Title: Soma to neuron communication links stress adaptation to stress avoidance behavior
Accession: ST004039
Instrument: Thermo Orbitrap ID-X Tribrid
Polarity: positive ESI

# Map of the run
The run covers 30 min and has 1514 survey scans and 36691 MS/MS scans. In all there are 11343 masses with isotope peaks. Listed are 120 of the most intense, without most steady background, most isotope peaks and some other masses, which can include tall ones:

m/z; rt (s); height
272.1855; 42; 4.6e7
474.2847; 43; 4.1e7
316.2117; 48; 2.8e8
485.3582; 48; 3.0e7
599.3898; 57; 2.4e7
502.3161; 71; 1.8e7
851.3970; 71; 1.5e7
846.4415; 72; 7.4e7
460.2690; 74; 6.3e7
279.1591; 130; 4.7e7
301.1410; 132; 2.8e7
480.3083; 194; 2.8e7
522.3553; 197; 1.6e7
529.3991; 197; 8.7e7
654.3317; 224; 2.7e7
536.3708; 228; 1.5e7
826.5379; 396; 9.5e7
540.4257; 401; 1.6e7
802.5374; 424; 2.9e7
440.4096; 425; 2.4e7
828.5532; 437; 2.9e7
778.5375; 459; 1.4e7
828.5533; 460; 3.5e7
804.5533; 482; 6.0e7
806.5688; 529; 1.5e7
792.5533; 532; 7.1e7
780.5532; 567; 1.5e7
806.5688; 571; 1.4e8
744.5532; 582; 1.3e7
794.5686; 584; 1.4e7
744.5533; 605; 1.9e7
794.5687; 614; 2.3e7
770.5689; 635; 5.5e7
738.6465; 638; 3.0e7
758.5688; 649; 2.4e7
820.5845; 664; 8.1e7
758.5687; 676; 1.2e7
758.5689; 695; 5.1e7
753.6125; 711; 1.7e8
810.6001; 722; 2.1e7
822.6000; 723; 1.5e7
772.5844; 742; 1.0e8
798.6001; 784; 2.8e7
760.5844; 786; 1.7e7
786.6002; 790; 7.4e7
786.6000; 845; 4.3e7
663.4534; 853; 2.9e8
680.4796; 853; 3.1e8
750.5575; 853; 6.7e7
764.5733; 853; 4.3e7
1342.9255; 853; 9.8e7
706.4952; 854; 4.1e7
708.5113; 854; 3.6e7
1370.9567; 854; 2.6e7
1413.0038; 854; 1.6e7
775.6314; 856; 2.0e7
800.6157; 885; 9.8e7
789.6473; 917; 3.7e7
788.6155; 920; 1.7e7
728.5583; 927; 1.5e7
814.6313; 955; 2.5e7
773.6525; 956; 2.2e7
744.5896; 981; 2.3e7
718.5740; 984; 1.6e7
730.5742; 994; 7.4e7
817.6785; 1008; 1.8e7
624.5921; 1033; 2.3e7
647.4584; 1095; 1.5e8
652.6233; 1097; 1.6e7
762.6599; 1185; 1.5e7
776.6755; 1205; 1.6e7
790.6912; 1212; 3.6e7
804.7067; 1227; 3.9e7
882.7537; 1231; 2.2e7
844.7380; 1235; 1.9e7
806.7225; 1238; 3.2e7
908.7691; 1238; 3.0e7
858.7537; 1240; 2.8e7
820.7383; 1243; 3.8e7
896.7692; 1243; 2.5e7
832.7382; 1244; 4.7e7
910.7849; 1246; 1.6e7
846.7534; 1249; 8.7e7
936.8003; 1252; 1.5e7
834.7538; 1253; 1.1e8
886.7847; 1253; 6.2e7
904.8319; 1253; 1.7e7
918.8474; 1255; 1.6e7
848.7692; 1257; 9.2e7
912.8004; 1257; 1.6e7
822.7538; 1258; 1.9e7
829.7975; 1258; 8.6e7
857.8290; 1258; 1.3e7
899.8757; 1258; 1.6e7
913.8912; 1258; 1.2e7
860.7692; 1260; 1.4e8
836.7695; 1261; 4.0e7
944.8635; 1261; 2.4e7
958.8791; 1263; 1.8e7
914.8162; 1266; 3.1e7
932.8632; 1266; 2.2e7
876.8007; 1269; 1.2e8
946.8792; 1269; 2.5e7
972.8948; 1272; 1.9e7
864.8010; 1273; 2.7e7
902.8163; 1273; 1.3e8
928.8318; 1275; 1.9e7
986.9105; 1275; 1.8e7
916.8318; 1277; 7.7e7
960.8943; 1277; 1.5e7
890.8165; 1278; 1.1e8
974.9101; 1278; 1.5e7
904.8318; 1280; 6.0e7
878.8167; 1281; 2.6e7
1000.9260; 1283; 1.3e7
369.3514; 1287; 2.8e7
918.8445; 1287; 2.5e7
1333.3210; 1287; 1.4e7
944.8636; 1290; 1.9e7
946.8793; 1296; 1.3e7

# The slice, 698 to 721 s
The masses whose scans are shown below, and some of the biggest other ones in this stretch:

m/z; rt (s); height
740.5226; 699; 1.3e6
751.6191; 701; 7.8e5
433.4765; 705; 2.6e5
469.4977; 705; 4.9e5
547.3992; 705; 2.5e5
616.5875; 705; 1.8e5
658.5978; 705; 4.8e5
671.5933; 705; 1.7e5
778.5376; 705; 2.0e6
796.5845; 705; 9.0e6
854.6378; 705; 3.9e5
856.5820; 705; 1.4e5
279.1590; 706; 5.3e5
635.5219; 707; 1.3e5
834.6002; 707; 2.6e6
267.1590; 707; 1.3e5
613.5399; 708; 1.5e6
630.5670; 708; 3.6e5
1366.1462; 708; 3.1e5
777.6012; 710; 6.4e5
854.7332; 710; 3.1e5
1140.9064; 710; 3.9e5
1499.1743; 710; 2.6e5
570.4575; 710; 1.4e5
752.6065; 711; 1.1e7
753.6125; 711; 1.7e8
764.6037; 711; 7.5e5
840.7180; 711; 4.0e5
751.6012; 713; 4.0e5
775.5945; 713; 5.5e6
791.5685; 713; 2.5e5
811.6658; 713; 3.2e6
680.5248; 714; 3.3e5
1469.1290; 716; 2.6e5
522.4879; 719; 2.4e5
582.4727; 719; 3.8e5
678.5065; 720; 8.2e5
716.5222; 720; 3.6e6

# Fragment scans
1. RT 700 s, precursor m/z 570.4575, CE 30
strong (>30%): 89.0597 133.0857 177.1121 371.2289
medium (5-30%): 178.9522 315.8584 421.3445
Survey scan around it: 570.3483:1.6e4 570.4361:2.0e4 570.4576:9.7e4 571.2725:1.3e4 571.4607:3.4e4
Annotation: Ion C29H64NO9+, likely [M+NH4]+ of C29H60O9; structure open. Likely class: Organooxygen compounds.
Chance of each structure for C29H60O9 [M+NH4]+: CCCCCCCCCCCC(C)OCCOCCOCCOCCOCCOCCOCCOCCO, p=0.26; CCCCCCCCCCCCCOCCOCCOCCOCCOCCOCCOCCOCCO, p=0.14; CCCCCCCCCCC(CC)OCCOCCOCCOCCOCCOCCOCCOCCO (in silico), p=0.04; CCCCCCC(CCCCCC)OCCOCCOCCOCCOCCOCCOCCOCCO (in silico), p=0.03; not listed, p=0.53
Peak formulas, by exact mass: m/z 177.1121 C8H17O4+; m/z 133.0857 C6H13O3+; m/z 89.0597 C4H9O2+

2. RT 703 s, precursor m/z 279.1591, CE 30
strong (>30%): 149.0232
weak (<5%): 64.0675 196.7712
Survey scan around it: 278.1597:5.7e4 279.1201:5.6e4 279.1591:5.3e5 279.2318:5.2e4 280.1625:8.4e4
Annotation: Ion formula C16H23O4+; adduct and structure open. Likely class: Benzene and substituted derivatives.
Chance of each structure for C16H22O4 [M+H]+: Dibutyl phthalate, CCCCOC(=O)c1ccccc1C(=O)OCCCC, p=0.26; Diisobutyl phthalate, CC(C)COC(=O)c1ccccc1C(=O)OCC(C)C, p=0.05; Octyl hydrogen phthalate, CCCCCCCCOC(=O)c1ccccc1C(=O)O, p=0.05; not listed, p=0.64
Peak formulas, by exact mass: m/z 149.0232 C8H5O3+

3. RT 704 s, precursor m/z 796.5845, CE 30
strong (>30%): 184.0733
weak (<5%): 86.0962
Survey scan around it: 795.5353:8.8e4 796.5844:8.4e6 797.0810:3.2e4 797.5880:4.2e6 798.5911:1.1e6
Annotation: Ion formula probably C45H83NO8P+.
Peak formulas, by exact mass: m/z 184.0733 C5H15NO4P+

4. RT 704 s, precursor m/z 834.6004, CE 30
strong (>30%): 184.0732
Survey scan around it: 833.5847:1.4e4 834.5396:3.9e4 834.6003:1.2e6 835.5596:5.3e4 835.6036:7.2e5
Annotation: [M+H]+ of PC 40:6, C48H84NO8P.
Peak formulas, by exact mass: m/z 184.0732 C5H15NO4P+

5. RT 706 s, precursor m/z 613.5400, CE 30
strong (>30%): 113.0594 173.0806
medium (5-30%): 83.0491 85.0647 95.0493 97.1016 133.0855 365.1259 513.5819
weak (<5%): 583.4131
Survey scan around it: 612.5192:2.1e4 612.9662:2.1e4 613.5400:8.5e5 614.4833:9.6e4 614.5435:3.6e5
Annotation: Ion C37H73O6+, likely [M+H]+ of C37H72O6; structure open.
Chance of each structure for C37H72O6 [M+H]+: CC(=O)OC1CC(O)C(OC(C)CCCCCCCCCCCCCCCCCCCCCCCCCC(C)O)OC1C (in silico), p=0.10; not listed, p=0.90
Peak formulas, by exact mass: m/z 173.0806 C8H13O4+; m/z 113.0594 C6H9O2+; m/z 97.1016 C7H13+; m/z 95.0493 C6H7O+; m/z 85.0647 C5H9O+; m/z 83.0491 C5H7O+

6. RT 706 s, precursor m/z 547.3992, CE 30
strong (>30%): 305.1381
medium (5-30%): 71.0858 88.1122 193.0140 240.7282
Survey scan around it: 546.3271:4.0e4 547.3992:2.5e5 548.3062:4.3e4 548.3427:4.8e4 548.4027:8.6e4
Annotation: Ion C33H55O6+, likely [M+H]+ of C33H54O6; structure open. Likely class: Benzene and substituted derivatives.
Chance of each structure for C33H54O6 [M+H]+: trioctyl benzene-1,2,4-tricarboxylate, CCCCCCCCOC(=O)c1ccc(C(=O)OCCCCCCCC)c(C(=O)OCCCCCCCC)c1, p=0.19; Tris(2-ethylhexyl)trimellitate, CCCCC(CC)COC(=O)c1ccc(C(=O)OCC(CC)CCCC)c(C(=O)OCC(CC)CCCC)c1, p=0.15; tris(6-methylheptyl) benzene-1,2,4-tricarboxylate, CC(C)CCCCCOC(=O)c1ccc(C(=O)OCCCCCC(C)C)c(C(=O)OCCCCCC(C)C)c1, p=0.06; not listed, p=0.60
Peak formulas, by exact mass: m/z 305.1381 C17H21O5+; m/z 71.0858 C5H11+

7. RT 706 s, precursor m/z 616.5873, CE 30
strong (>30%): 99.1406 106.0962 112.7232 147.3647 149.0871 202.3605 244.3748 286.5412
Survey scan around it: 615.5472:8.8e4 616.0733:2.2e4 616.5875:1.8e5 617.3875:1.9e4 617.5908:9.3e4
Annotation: Ion formula probably C37H78NO5+. This ion alone may not settle the call. Much of the strong signal is not assigned to this ion.

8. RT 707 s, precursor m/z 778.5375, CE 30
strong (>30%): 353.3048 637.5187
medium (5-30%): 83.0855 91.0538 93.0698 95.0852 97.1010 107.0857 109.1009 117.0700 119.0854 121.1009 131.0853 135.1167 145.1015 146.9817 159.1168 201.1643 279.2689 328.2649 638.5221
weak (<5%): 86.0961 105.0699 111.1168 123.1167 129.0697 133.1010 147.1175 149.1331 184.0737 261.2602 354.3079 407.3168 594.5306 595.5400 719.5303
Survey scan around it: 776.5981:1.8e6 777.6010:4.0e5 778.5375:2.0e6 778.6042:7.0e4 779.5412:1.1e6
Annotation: Ion formula C44H77NO8P+; adduct and structure open. Likely class: Glycerophospholipids.
Peak formulas, by exact mass: m/z 637.5187 C42H69O4+; m/z 353.3048 C22H41O3+; m/z 201.1643 C15H21+; m/z 159.1168 C12H15+; m/z 145.1015 C11H13+; m/z 135.1167 C10H15+; m/z 133.1010 C10H13+; m/z 131.0853 C10H11+; m/z 121.1009 C9H13+; m/z 119.0854 C9H11+; m/z 117.0700 C9H9+; m/z 109.1009 C8H13+; m/z 107.0857 C8H11+; m/z 105.0699 C8H9+; m/z 97.1010 C7H13+; m/z 95.0852 C7H11+; m/z 93.0698 C7H9+; m/z 91.0538 C7H7+; m/z 86.0961 C5H12N+; m/z 83.0855 C6H11+

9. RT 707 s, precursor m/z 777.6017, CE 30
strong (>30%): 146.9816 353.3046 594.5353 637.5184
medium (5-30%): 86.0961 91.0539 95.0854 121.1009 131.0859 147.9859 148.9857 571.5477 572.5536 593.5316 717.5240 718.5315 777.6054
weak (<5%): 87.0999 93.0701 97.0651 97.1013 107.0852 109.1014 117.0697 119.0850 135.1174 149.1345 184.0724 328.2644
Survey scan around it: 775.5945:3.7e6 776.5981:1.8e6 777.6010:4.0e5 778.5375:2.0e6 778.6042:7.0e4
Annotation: By mass alone: 121.1009 C9H13+, 95.0854 C7H11+, 91.0539 C7H7+, 86.0961 C5H12N+. No confident formula. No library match.

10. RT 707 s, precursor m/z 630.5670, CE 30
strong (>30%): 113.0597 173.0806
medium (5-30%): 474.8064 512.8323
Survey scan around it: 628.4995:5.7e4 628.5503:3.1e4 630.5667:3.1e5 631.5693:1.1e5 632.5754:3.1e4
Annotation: Comes out with scan 5, and the two masses fit one molecule, C37H72O6, as [M+H]+ there and [M+NH4]+ here. So this ion is probably C37H76NO6+.
Peak formulas, by exact mass: m/z 173.0806 C8H13O4+; m/z 113.0597 C6H9O2+

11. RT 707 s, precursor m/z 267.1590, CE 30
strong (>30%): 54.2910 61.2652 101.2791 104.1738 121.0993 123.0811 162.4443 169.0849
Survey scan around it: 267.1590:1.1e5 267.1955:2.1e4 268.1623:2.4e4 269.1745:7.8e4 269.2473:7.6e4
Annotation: Ion formula C15H23O4+; adduct and structure open. Much of the strong signal is not assigned to this ion.

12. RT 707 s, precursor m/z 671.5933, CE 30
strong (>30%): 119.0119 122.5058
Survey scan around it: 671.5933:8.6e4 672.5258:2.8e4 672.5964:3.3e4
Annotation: Ion formula probably C39H79N2O6+. This ion alone may not settle the call.

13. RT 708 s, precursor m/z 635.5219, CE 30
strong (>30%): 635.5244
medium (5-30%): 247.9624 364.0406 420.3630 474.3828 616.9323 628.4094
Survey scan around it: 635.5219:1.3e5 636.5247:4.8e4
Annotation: Comes out with scan 5, and together they fit one molecule, C37H72O6, as [M+H]+ there and [M+Na]+ here. The ion is then C37H72NaO6+.

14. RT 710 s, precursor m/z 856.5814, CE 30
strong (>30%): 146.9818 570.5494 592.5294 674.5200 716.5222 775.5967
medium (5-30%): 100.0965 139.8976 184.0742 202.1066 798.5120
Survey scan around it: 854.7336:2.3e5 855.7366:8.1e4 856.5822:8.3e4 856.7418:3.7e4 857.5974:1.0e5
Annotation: Comes out with scan 4, and together they fit one molecule, C48H84NO8P, as [M+H]+ there and [M+Na]+ here. A weak lead: PC 40:6, C48H84NO8P, [M+Na]+. This scan alone may not settle the call.
Peak formulas, by exact mass: m/z 775.5967 C47H84O6P+ (loss of CNNaO2); m/z 592.5294 C37H70NO4+; m/z 202.1066 C9H16NO4+; m/z 146.9818 C2H5NaO4P+

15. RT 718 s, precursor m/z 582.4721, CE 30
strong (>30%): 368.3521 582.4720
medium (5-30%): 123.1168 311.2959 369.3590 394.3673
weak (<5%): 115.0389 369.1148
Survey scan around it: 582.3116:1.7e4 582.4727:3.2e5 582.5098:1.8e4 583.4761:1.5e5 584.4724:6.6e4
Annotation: Ion formula C34H64NO6+; adduct and structure open.
Peak formulas, by exact mass: m/z 582.4720 precursor; m/z 394.3673 C25H48NO2+; m/z 368.3521 C23H46NO2+; m/z 123.1168 C9H15+; m/z 115.0389 C5H7O3+

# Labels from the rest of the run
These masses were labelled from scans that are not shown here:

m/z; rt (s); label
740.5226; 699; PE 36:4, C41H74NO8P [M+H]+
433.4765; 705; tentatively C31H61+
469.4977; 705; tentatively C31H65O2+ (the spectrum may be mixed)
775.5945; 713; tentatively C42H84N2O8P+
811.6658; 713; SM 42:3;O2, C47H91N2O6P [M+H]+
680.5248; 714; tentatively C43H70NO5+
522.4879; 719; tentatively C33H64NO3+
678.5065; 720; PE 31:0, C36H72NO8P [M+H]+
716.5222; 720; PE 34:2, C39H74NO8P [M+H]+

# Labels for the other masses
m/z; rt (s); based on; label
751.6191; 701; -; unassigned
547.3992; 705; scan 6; probably C33H54O6 [M+H]+
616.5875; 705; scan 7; tentatively C37H78NO5+ (the spectrum may be mixed)
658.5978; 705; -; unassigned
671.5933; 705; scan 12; tentatively C39H79N2O6+
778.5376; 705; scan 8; C44H77NO8P+
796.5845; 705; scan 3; tentatively C45H83NO8P+
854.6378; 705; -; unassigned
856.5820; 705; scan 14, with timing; probably [M+Na]+ of the molecule that gives 834.6002 (PC 40:6)
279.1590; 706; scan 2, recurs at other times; C16H23O4+ (perhaps background, or a peak's tail)
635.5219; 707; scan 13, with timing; probably [M+Na]+ of the molecule that gives 613.5399 (C37H72O6)
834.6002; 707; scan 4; PC 40:6, C48H84NO8P [M+H]+
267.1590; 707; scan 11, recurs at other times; probably C15H23O4+ (the spectrum may be mixed) (perhaps background, or a peak's tail)
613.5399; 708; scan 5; probably C37H72O6 [M+H]+
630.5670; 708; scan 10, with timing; probably [M+NH4]+ of the molecule that gives 613.5399 (C37H72O6)
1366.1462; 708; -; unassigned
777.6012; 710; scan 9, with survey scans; probably an isotope peak of 775.5945
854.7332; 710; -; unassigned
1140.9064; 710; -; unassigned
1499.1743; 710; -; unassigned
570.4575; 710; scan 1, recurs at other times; probably C29H60O9 [M+NH4]+ (perhaps background, or a peak's tail)
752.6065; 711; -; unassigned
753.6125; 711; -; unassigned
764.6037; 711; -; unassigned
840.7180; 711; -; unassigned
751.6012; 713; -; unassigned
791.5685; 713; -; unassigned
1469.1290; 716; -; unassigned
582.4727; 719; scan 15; C34H64NO6+

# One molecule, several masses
- At 707 s, 2 masses probably come from one molecule, PC 40:6 (C48H84NO8P): 834.6002 [M+H]+ and 856.5820 [M+Na]+.
- At 708 s, 3 masses probably come from one molecule, C37H72O6: 613.5399 [M+H]+, 635.5219 [M+Na]+ and 630.5670 [M+NH4]+.